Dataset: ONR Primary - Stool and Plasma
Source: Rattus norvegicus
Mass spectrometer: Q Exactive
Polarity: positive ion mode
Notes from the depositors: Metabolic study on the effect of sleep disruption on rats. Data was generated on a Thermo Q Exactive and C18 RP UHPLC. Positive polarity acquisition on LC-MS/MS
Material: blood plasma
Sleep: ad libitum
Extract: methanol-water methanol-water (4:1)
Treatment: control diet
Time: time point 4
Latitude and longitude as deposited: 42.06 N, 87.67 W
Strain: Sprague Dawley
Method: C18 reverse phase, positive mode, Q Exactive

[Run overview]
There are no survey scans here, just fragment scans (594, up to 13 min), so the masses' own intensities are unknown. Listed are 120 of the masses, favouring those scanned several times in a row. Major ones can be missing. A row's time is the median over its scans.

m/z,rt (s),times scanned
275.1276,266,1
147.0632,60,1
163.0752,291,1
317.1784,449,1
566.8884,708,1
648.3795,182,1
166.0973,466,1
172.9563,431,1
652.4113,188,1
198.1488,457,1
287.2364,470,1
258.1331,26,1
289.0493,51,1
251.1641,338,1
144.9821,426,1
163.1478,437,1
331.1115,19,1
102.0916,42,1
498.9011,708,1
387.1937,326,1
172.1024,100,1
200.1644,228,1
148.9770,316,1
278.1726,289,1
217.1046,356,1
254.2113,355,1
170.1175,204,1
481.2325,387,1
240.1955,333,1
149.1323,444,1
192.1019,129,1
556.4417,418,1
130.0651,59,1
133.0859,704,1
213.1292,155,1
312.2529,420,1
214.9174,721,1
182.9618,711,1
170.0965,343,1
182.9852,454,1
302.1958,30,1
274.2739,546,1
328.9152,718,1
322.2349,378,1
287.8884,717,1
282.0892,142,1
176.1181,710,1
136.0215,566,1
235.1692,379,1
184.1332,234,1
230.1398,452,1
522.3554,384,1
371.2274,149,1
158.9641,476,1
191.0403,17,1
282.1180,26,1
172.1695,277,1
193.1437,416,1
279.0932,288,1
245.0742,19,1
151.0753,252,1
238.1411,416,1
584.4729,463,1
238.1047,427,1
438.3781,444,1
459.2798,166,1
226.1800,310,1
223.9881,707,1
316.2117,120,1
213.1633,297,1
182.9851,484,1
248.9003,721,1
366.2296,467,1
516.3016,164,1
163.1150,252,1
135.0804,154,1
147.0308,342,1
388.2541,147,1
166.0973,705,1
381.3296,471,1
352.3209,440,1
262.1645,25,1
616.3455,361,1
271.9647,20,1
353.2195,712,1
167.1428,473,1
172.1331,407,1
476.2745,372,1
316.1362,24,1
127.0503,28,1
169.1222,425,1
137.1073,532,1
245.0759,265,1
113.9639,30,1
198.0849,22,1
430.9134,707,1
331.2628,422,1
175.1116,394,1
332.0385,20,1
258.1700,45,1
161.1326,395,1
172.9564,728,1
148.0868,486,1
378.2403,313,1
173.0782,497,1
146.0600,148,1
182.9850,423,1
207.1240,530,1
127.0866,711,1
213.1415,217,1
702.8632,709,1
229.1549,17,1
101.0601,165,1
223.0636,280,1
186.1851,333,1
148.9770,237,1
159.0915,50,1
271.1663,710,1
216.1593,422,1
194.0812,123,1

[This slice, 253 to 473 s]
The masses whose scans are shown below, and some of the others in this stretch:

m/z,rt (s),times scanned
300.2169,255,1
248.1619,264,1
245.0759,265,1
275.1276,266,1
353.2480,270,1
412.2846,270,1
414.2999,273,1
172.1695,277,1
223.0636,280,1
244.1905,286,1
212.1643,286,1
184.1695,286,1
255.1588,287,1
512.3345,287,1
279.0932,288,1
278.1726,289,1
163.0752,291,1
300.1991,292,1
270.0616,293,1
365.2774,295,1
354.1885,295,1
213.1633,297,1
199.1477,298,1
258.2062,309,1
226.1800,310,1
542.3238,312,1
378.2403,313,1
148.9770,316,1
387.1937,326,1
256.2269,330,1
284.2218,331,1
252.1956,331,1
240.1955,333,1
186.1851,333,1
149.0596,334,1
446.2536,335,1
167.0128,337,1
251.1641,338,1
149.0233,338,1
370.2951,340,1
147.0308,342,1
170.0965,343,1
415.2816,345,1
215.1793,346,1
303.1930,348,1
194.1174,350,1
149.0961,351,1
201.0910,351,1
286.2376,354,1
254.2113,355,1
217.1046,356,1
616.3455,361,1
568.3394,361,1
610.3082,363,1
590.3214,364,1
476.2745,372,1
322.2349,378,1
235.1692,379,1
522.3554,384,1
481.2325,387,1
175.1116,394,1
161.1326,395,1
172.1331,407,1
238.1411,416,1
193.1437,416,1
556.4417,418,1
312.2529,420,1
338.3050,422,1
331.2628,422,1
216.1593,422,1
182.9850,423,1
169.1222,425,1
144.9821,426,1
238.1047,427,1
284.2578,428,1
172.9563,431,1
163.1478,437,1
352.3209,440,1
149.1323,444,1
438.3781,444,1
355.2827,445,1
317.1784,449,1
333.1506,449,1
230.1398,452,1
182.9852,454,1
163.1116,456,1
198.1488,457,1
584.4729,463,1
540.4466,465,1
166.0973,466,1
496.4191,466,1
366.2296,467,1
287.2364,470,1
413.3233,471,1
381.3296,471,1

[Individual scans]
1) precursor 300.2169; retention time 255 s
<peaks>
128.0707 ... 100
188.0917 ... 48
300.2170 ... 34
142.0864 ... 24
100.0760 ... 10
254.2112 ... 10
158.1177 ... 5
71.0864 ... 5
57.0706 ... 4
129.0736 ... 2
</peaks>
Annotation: C16H30NO4+; most likely C16H29NO4 as [M+H]+. No structure assigned. Estimated probability 0.99. Class: Carboxylic acids and derivatives.
Possible structures for C16H29NO4 [M+H]+ (probability):
- 4-(2-ethylhexoxy)-4-oxo-2-pyrrolidin-1-ylbutanoic acid, CCCCC(CC)COC(=O)CC(C(=O)O)N1CCCC1 (0.22)
- CCCCC(CC)COC(=O)CCN1CCCC1C(=O)O (in silico) (0.08)
- other (0.70)
Peaks:
- 71.0864 C5H11+
- 100.0760 C5H10NO+
- 128.0707 C6H10NO2+
- 142.0864 C7H12NO2+
- 158.1177 C8H16NO2+
- 188.0917 C8H14NO4+
- 254.2112 C15H28NO2+
- 300.2170 C16H30NO4+ precursor

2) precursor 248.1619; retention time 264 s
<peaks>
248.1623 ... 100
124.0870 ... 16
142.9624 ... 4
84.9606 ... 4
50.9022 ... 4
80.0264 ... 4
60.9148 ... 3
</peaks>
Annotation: Ion formula C13H23NNaO2+; adduct and structure open. This ion alone may not settle the call. Estimated probability 0.98.
Peaks:
- 80.0264 C5H4O+•
- 248.1623 C13H23NNaO2+ precursor

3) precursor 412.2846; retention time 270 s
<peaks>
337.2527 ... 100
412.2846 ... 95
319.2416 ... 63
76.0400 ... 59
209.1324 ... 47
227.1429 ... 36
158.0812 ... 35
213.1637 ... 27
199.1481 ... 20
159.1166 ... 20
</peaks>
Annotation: C26H38NO3+; most likely C26H41NO5 as [M+H-2H2O]+. No structure assigned. Estimated probability 0.90. Class: Steroids and steroid derivatives.
Peaks:
- 76.0400 C2H6NO2+
- 158.0812 C7H12NO3+
- 159.1166 C12H15+
- 199.1481 C15H19+
- 209.1324 C16H17+
- 213.1637 C16H21+
- 227.1429 C16H19O+
- 337.2527 C24H33O+
- 412.2846 C26H38NO3+ precursor

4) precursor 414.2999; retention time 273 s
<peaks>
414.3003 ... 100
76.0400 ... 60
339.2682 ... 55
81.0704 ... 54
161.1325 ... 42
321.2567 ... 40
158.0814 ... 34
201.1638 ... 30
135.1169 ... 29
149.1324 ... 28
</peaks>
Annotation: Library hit: Glycoursodeoxycholic acid; C26H43NO5; [M+H-2H2O]+; CC(CCC(=O)NCC(=O)O)C1CCC2C3C(O)CC4CC(O)CCC4(C)C3CCC12C.
Peaks:
- 76.0400 C2H6NO2+
- 81.0704 C6H9+
- 135.1169 C10H15+
- 149.1324 C11H17+
- 158.0814 C7H12NO3+ (*C(C)CCC(=O)NCC(=O)O)
- 161.1325 C12H17+
- 201.1638 C15H21+
- 339.2682 C24H35O+
- 414.3003 C26H40NO3+ precursor

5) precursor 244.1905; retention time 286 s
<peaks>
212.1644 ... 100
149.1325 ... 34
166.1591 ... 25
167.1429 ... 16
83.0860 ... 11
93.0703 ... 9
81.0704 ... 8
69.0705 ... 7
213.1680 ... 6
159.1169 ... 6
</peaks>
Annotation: C13H26NO3+; most likely C13H25NO3 as [M+H]+. No structure assigned. Estimated probability 0.99.
Peaks:
- 69.0705 C5H9+
- 81.0704 C6H9+
- 83.0860 C6H11+
- 93.0703 C7H9+
- 149.1325 C11H17+
- 159.1169 C12H15+
- 166.1591 C11H20N+
- 167.1429 C11H19O+
- 212.1644 C12H22NO2+

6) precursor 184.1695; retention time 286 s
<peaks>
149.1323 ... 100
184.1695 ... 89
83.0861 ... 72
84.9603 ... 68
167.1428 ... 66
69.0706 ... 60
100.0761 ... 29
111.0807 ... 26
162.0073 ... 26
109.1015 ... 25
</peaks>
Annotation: Ion formula C11H22NO+; adduct and structure open. Estimated probability 0.99.
Possible structures for C11H23NO2 [M+H-H2O]+ (probability):
- 3-hydroxyundecanamide, CCCCCCCCC(O)CC(N)=O (0.23)
- other (0.77)
Peaks:
- 69.0706 C5H9+
- 83.0861 C6H11+
- 100.0761 C5H10NO+
- 109.1015 C8H13+
- 111.0807 C7H11O+
- 149.1323 C11H17+
- 167.1428 C11H19O+
- 184.1695 C11H22NO+ precursor

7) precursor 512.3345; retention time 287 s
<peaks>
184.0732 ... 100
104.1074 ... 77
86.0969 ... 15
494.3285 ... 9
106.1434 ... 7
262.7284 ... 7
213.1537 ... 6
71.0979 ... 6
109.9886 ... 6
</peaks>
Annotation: A weak lead: LPC 16:0;O, C24H50NO8P, [M+H]+. Estimated probability 0.97.
Peaks:
- 86.0969 C5H12N+
- 104.1074 C5H14NO+
- 184.0732 C5H15NO4P+

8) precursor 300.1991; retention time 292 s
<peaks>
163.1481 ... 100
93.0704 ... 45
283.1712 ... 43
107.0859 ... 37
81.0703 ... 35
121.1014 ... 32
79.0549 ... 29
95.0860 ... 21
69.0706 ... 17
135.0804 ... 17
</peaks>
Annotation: Ion formula C16H30NO2S+; adduct and structure open. Estimated probability 0.93.
Peaks:
- 69.0706 C5H9+
- 79.0549 C6H7+
- 81.0703 C6H9+
- 93.0704 C7H9+
- 95.0860 C7H11+
- 107.0859 C8H11+
- 121.1014 C9H13+
- 135.0804 C9H11O+
- 163.1481 C12H19+

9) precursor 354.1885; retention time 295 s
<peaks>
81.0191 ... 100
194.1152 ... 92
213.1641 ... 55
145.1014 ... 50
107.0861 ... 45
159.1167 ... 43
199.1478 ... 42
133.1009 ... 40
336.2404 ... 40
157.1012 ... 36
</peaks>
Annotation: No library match. Formula: undetermined. Fragments with one fitting formula: 157.1012 C12H13+, 145.1014 C11H13+, 107.0861 C8H11+.

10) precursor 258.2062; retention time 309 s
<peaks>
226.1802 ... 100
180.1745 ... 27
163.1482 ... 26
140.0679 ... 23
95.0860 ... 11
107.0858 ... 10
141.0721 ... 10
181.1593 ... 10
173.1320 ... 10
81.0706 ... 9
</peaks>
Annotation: C14H28NO3+; most likely C14H27NO3 as [M+H]+. No structure assigned. Estimated probability 0.96.
Possible structures for C14H27NO3 [M+H]+ (probability):
- COC(=O)CCCCCCCCCCCC(N)=O (in silico) (0.09)
- 14-amino-14-oxotetradecanoic acid, NC(=O)CCCCCCCCCCCCC(=O)O (in silico) (0.03)
- other (0.88)
Peaks:
- 81.0706 C6H9+
- 95.0860 C7H11+
- 107.0858 C8H11+
- 163.1482 C12H19+
- 173.1320 C13H17+
- 180.1745 C12H22N+
- 181.1593 C12H21O+
- 226.1802 C13H24NO2+

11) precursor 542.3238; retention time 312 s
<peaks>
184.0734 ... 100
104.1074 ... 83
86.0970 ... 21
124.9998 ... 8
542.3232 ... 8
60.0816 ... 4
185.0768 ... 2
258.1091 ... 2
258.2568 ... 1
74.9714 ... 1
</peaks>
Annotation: lysophosphatidylcholine; LPC 20:5; C28H48NO7P; [M+H]+.
Peaks:
- 86.0970 C5H12N+
- 104.1074 C5H14NO+
- 124.9998 C2H6O4P+
- 184.0734 C5H15NO4P+
- 542.3232 C28H49NO7P+ precursor

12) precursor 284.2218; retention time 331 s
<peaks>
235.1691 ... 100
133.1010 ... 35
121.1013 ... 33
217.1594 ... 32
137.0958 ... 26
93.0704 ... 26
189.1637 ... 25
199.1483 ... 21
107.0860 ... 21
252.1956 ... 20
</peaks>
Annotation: C16H30NO3+; most likely C16H26O3 as [M+NH4]+. No structure assigned. Estimated probability 0.79.
Peaks:
- 93.0704 C7H9+
- 107.0860 C8H11+
- 121.1013 C9H13+
- 133.1010 C10H13+
- 137.0958 C9H13O+
- 189.1637 C14H21+
- 199.1483 C15H19+
- 217.1594 C15H21O+
- 235.1691 C15H23O2+
- 252.1956 C15H26NO2+

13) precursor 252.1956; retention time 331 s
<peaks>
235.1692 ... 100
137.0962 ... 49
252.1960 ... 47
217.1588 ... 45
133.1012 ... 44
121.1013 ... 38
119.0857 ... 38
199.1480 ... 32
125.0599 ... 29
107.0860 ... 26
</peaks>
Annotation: Ion formula C15H26NO2+; adduct and structure open. Estimated probability 0.99.
Peaks:
- 107.0860 C8H11+
- 119.0857 C9H11+
- 121.1013 C9H13+
- 125.0599 C7H9O2+
- 133.1012 C10H13+
- 137.0962 C9H13O+
- 199.1480 C15H19+
- 217.1588 C15H21O+
- 235.1692 C15H23O2+
- 252.1960 C15H26NO2+ precursor

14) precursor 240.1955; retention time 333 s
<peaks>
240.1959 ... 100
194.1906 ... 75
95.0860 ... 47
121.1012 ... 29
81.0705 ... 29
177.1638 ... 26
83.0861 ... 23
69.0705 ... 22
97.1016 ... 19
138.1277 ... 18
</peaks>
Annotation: Ion formula C14H26NO2+; adduct and structure open. Estimated probability 1.00.
Possible structures (probability):
- 14-amino-14-oxotetradecanoic acid, NC(=O)CCCCCCCCCCCCC(=O)O as [M+H-H2O]+ (in silico) (0.11)
- azacyclopentadecane-2,15-dione, O=C1CCCCCCCCCCCCC(=O)N1 as [M+H]+ (0.09)
- 13-cyanotridecanoic acid, N#CCCCCCCCCCCCCC(=O)O as [M+H]+ (0.05)
- other (0.75)
Peaks:
- 69.0705 C5H9+
- 81.0705 C6H9+
- 83.0861 C6H11+
- 95.0860 C7H11+
- 97.1016 C7H13+
- 121.1012 C9H13+
- 138.1277 C9H16N+
- 177.1638 C13H21+
- 194.1906 C13H24N+
- 240.1959 C14H26NO2+ precursor

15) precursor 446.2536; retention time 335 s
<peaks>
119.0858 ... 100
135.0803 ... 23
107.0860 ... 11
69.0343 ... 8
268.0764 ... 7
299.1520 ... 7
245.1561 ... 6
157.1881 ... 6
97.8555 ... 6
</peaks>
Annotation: C25H36NO6+; most likely C25H32O6 as [M+NH4]+. No structure assigned. Estimated probability 0.86.
Possible structures for C25H32O6 [M+NH4]+ (probability):
- Cc1ccc(C2OC(C(O)CO)C3OC(c4ccc(C)c(C)c4)OC(C)C3O2)cc1C (0.13)
- Cc1ccc(C2OC3COC(c4ccc(C(C)C)cc4)OC3C(C(O)CO)O2)cc1C (0.09)
- Cc1ccc(C2OCC3OC(c4ccc(C(C)C)cc4)OC(C(O)CO)C3O2)cc1C (0.05)
- other (0.73)
Peaks:
- 69.0343 C4H5O+
- 107.0860 C8H11+
- 119.0858 C9H11+
- 135.0803 C9H11O+

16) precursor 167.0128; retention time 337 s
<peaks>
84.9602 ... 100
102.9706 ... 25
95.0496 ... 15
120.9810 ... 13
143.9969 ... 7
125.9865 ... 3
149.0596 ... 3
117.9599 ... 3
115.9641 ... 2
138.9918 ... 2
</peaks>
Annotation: Reads as inorganic or metal-containing ion. Estimated probability 0.80.

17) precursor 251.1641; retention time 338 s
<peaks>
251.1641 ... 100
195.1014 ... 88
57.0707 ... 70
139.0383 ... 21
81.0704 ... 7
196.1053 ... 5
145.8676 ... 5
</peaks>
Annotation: [M+H]+ of C15H22O3, probably 3,5-Di-Tert-Butyl-4-Hydroxybenzoic Acid, CC(C)(C)c1cc(C(=O)O)cc(C(C)(C)C)c1O. Estimated probability 0.71. Class: Benzene and substituted derivatives.
Possible structures for C15H22O3 [M+H]+ (probability):
- 3,5-Di-Tert-Butyl-4-Hydroxybenzoic Acid, CC(C)(C)c1cc(C(=O)O)cc(C(C)(C)C)c1O (0.71)
- other (0.29)
Peaks:
- 57.0707 C4H9+ (*C(C)(C)C)
- 81.0704 C6H9+
- 139.0383 C7H7O3+
- 195.1014 C11H15O3+ (*c1cc(C(=O)O)cc(C(C)(C)C)c1O)
- 251.1641 C15H23O3+ precursor

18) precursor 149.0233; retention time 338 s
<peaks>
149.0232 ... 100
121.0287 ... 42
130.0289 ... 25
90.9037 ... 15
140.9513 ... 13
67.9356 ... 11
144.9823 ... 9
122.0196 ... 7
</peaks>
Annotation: Ion formula C8H5O3+; adduct and structure open. A better scan would help confirm this.

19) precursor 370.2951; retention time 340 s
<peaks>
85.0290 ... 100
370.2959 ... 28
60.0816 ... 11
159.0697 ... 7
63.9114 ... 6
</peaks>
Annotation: Ion formula C21H40NO4+; adduct and structure open. Estimated probability 0.99.
Peaks:
- 60.0816 C3H10N+
- 85.0290 C4H5O2+
- 370.2959 C21H40NO4+ precursor

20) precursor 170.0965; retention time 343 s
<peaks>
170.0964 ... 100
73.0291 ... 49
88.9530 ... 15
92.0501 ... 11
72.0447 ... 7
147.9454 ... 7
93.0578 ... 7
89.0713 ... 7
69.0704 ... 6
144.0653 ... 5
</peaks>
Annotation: Ion formula C12H12N+; adduct and structure open.

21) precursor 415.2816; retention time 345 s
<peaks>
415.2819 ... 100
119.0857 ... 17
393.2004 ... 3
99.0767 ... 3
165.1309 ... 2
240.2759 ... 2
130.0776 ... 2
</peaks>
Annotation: Tentative composition C24H40NaO4+. A better scan would help confirm this. Estimated probability 0.74.
Peaks:
- 119.0857 C9H11+
- 130.0776 C10H10+•
- 415.2819 C24H40NaO4+ precursor

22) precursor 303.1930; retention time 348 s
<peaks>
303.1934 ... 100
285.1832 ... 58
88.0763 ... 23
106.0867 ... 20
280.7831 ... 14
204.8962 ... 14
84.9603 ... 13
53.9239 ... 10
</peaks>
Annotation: Tentative composition C17H28NaO3+. A better scan would help confirm this.

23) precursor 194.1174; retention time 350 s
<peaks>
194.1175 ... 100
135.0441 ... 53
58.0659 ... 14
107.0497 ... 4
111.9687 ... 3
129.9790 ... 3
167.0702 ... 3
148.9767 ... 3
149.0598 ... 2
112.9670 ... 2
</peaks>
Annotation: [M]+ of C11H16NO2; best candidate, uncertain: (4-carboxyphenyl)methyl-trimethylazanium, C[N+](C)(C)Cc1ccc(C(=O)O)cc1. Estimated probability 0.57.
Possible structures for C11H16NO2 [M]+ (probability):
- (4-carboxyphenyl)methyl-trimethylazanium, C[N+](C)(C)Cc1ccc(C(=O)O)cc1 (0.57)
- (3-carboxyphenyl)methyl-trimethylazanium, C[N+](C)(C)Cc1cccc(C(=O)O)c1 (0.06)
- other (0.37)
Peaks:
- 58.0659 C3H8N+
- 107.0497 C7H7O+
- 135.0441 C8H7O2+
- 149.0598 C9H9O2+
- 194.1175 C11H16NO2+ precursor

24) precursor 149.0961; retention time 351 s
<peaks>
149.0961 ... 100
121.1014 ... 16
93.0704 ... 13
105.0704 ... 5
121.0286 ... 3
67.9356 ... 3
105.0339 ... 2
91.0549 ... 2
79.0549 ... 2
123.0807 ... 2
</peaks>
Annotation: C10H13O+; most likely C10H12O as [M+H]+. No structure assigned. Estimated probability 0.71.
Possible structures for C10H12O [M+H]+ (probability):
- Mesitaldehyde, Cc1cc(C)c(C=O)c(C)c1 (0.09)
- Cuminaldehyde, CC(C)c1ccc(C=O)cc1 (0.03)
- 2,4,5-trimethylbenzaldehyde, Cc1cc(C)c(C=O)cc1C (0.03)
- other (0.85)
Peaks:
- 79.0549 C6H7+
- 91.0549 C7H7+
- 93.0704 C7H9+
- 105.0339 C7H5O+
- 105.0704 C8H9+
- 121.1014 C9H13+
- 123.0807 C8H11O+
- 149.0961 C10H13O+ precursor

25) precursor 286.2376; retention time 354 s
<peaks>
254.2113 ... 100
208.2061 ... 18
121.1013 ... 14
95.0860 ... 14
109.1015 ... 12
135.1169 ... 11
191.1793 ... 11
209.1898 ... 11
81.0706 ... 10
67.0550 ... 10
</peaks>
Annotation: C16H32NO3+; most likely C16H31NO3 as [M+H]+. No structure assigned. Estimated probability 0.96.
Peaks:
- 67.0550 C5H7+
- 81.0706 C6H9+
- 95.0860 C7H11+
- 109.1015 C8H13+
- 121.1013 C9H13+
- 135.1169 C10H15+
- 191.1793 C14H23+
- 208.2061 C14H26N+
- 209.1898 C14H25O+
- 254.2113 C15H28NO2+

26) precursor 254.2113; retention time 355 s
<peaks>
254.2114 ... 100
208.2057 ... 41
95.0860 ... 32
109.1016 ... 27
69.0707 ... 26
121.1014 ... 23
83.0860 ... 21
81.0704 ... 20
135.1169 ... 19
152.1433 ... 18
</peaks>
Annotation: Ion formula C15H28NO2+; adduct and structure open. Estimated probability 0.99.
Peaks:
- 69.0707 C5H9+
- 81.0704 C6H9+
- 83.0860 C6H11+
- 95.0860 C7H11+
- 109.1016 C8H13+
- 121.1014 C9H13+
- 135.1169 C10H15+
- 152.1433 C10H18N+
- 208.2057 C14H26N+
- 254.2114 C15H28NO2+ precursor

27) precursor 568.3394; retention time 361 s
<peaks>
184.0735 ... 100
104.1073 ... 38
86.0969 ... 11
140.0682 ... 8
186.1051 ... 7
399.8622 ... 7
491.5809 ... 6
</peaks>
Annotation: Lipid: LPC 22:6 (C30H50NO7P, [M+H]+). The chain is known only by its carbons and double bonds.
Peaks:
- 86.0969 C5H12N+
- 104.1073 C5H14NO+
- 184.0735 C5H15NO4P+

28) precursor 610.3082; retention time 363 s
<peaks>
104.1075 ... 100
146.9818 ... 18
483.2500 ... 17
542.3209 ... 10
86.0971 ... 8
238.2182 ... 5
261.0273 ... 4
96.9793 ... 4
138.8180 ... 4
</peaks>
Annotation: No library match. Formula: undetermined. Fragments with one fitting formula: 104.1075 C5H14NO+, 86.0971 C5H12N+.

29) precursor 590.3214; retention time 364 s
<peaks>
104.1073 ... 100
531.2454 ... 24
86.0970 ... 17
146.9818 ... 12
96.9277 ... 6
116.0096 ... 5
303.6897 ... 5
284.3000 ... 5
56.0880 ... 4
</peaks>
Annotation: Appears at about the same time as scan 27, and together they fit one molecule, C30H50NO7P, as [M+H]+ there and [M+Na]+ here. A weak lead: LPC 22:6, C30H50NO7P, [M+Na]+. Estimated probability 0.60.
Peaks:
- 86.0970 C5H12N+
- 104.1073 C5H14NO+
- 146.9818 C2H5NaO4P+

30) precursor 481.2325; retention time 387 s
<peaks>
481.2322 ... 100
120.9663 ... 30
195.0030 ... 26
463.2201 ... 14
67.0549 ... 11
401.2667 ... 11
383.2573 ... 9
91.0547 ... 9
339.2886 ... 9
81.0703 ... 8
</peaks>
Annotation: Ion formula C23H39NaO7P+; adduct and structure open. Estimated probability 0.99.
Peaks:
- 67.0549 C5H7+
- 81.0703 C6H9+
- 91.0547 C7H7+
- 195.0030 C3H9NaO6P+
- 383.2573 C23H36NaO3+
- 401.2667 C23H38NaO4+
- 481.2322 C23H39NaO7P+ precursor

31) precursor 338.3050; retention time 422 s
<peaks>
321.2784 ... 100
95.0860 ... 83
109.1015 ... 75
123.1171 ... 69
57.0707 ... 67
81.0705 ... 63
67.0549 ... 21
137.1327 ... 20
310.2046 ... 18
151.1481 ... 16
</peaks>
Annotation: C21H40NO2+; most likely C21H36O2 as [M+NH4]+. No structure assigned. Estimated probability 0.75.
Peaks:
- 57.0707 C4H9+
- 67.0549 C5H7+
- 81.0705 C6H9+
- 95.0860 C7H11+
- 109.1015 C8H13+
- 123.1171 C9H15+
- 137.1327 C10H17+
- 151.1481 C11H19+

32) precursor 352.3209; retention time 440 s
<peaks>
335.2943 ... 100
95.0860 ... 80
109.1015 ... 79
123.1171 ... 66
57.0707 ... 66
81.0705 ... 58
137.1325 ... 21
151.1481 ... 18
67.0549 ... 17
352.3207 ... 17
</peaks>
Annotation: C22H42NO2+; most likely C22H38O2 as [M+NH4]+. No structure assigned. Estimated probability 0.89.
Peaks:
- 57.0707 C4H9+
- 67.0549 C5H7+
- 81.0705 C6H9+
- 95.0860 C7H11+
- 109.1015 C8H13+
- 123.1171 C9H15+
- 137.1325 C10H17+
- 151.1481 C11H19+
- 335.2943 C22H39O2+
- 352.3207 C22H42NO2+ precursor

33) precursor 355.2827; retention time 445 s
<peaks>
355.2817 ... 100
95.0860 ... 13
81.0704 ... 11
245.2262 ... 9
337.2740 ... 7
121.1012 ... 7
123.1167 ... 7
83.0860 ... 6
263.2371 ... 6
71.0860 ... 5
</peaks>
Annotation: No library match. Formula: undetermined. Losses from the precursor: H2O to 337.2740. Fragments with one fitting formula: 123.1167 C9H15+, 121.1012 C9H13+, 95.0860 C7H11+, 83.0860 C6H11+, 81.0704 C6H9+, 71.0860 C5H11+.

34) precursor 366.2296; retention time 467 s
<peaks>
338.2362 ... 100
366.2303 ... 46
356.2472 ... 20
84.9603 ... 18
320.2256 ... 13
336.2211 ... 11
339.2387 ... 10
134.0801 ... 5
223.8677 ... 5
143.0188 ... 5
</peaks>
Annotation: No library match. Formula: undetermined. Losses from the precursor: CO to 338.2362, CH2O to 336.2211, CH2O2 to 320.2256.

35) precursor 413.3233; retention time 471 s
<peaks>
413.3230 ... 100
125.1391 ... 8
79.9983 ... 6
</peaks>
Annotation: Ion formula C22H46NaO5+; adduct and structure open. This ion alone may not settle the call.

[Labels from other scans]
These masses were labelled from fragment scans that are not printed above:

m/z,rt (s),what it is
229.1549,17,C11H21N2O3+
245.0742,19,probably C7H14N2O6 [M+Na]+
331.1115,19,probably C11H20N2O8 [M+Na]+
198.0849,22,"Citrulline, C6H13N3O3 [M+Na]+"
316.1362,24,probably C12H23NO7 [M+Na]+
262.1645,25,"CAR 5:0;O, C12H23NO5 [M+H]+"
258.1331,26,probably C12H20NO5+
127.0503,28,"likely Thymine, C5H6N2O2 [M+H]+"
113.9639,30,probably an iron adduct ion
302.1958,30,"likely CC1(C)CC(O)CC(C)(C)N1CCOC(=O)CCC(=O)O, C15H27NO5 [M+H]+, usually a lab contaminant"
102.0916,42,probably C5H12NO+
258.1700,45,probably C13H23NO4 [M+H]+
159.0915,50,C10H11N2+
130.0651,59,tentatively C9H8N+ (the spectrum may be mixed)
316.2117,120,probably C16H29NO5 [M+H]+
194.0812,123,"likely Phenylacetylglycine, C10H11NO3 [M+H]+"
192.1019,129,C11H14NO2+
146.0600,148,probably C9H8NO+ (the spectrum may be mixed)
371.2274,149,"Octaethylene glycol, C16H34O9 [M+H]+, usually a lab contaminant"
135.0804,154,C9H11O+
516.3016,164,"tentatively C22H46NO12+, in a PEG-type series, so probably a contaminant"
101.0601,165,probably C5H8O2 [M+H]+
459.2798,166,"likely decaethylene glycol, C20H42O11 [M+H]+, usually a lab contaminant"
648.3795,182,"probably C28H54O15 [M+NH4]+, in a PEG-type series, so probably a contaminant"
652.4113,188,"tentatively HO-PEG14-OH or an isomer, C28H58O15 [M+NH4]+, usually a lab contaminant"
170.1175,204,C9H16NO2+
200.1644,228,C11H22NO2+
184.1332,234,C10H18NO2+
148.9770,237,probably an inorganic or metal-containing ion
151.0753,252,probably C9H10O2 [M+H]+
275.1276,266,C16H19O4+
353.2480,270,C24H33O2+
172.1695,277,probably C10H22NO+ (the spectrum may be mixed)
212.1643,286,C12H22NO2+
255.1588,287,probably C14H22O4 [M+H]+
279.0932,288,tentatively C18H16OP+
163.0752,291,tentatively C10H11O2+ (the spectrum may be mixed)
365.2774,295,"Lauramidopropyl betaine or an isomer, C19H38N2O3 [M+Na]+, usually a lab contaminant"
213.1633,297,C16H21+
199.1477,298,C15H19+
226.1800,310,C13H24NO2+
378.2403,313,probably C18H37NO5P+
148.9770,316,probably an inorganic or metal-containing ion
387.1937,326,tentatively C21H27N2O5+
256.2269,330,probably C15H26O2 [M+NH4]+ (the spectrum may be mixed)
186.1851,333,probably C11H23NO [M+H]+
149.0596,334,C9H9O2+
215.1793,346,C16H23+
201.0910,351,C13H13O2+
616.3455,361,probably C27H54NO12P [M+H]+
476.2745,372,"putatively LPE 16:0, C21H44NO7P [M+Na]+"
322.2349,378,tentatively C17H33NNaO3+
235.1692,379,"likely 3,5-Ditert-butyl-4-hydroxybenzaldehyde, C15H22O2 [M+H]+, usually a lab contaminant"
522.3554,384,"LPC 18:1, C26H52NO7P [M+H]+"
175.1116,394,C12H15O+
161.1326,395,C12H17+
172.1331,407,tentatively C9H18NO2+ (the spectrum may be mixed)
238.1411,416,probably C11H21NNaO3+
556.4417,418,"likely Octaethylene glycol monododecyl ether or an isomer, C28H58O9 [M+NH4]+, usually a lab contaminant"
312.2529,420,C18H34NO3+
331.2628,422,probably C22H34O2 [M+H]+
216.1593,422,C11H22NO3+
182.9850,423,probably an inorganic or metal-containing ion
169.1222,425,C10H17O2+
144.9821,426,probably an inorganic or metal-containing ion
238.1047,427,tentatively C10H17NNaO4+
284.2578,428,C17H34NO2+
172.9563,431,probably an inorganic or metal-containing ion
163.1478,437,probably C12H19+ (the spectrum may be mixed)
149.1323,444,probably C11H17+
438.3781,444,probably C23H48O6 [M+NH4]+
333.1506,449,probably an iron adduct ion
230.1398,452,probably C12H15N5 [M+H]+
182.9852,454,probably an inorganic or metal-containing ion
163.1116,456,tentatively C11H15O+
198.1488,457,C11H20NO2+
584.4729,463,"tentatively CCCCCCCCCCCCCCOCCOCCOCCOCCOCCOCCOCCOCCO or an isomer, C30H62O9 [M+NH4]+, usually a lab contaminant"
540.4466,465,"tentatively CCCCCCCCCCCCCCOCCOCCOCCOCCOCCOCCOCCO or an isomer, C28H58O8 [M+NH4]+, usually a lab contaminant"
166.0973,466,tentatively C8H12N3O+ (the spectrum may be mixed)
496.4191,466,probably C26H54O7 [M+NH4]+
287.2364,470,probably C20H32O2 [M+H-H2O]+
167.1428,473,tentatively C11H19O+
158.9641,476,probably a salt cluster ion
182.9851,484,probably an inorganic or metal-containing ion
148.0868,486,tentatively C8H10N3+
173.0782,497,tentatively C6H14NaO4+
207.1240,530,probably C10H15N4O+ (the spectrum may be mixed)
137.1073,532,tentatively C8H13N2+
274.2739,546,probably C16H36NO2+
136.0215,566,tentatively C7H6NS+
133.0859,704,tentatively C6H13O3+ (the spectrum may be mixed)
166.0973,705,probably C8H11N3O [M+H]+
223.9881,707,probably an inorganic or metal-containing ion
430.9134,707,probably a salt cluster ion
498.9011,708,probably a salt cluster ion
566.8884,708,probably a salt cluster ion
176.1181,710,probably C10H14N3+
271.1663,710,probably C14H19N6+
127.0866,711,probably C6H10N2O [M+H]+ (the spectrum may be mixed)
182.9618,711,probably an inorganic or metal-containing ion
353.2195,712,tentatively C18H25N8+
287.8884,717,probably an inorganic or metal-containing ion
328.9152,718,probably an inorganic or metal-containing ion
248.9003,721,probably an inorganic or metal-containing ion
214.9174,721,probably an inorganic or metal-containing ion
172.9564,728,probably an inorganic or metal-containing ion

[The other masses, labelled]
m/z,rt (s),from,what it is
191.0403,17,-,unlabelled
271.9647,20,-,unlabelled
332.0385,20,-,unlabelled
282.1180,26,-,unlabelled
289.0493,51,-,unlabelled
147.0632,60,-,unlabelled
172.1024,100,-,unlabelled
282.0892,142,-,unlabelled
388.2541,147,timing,"probably [M+NH4]+ of the molecule that gives 371.2274 (Octaethylene glycol), usually a lab contaminant"
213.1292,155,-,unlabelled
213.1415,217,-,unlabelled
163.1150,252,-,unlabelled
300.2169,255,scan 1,probably C16H29NO4 [M+H]+
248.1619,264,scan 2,probably C13H23NNaO2+
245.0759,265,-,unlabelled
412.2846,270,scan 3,probably C26H41NO5 [M+H-2H2O]+
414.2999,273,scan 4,"putatively Glycoursodeoxycholic acid, C26H43NO5 [M+H-2H2O]+"
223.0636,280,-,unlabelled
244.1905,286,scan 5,probably C13H25NO3 [M+H]+
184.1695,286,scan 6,C11H22NO+
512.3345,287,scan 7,"tentatively LPC 16:0;O, C24H50NO8P [M+H]+"
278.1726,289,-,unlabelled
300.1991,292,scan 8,C16H30NO2S+
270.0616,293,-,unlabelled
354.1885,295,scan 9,unlabelled
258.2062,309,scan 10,probably C14H27NO3 [M+H]+
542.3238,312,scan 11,"LPC 20:5, C28H48NO7P [M+H]+"
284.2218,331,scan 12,probably C16H26O3 [M+NH4]+
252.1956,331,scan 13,C15H26NO2+
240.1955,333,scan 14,C14H26NO2+
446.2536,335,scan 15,probably C25H32O6 [M+NH4]+
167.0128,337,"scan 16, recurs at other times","probably an inorganic or metal-containing ion (perhaps background, or a peak's tail)"
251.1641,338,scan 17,"likely 3,5-Di-Tert-Butyl-4-Hydroxybenzoic Acid, C15H22O3 [M+H]+, usually a lab contaminant"
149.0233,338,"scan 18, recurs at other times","probably C8H5O3+ (perhaps background, or a peak's tail)"
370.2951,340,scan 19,C21H40NO4+
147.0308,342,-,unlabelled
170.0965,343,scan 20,probably C12H12N+
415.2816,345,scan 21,tentatively C24H40NaO4+
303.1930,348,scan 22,tentatively C17H28NaO3+
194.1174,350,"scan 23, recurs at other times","tentatively (4-carboxyphenyl)methyl-trimethylazanium, C11H16NO2 [M]+, usually a lab contaminant (perhaps background, or a peak's tail)"
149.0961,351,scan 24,probably C10H12O [M+H]+
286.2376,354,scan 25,probably C16H31NO3 [M+H]+
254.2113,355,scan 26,C15H28NO2+
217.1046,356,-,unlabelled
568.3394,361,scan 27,"LPC 22:6, C30H50NO7P [M+H]+"
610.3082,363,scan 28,unlabelled
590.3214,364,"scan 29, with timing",probably [M+Na]+ of the molecule that gives 568.3394 (LPC 22:6)
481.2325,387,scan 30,C23H39NaO7P+
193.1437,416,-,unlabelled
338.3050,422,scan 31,probably C21H36O2 [M+NH4]+
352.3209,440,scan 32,probably C22H38O2 [M+NH4]+
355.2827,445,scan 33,unlabelled
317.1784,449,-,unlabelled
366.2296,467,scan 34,unlabelled
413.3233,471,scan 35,probably C22H46NaO5+
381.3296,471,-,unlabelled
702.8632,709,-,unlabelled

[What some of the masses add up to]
- At 149 s, 2 masses probably come from one molecule, Octaethylene glycol (C16H34O9), usually a lab contaminant: 371.2274 [M+H]+ and 388.2541 [M+NH4]+.
- At 361 s, 2 masses probably come from one molecule, LPC 22:6 (C30H50NO7P): 568.3394 [M+H]+ and 590.3214 [M+Na]+.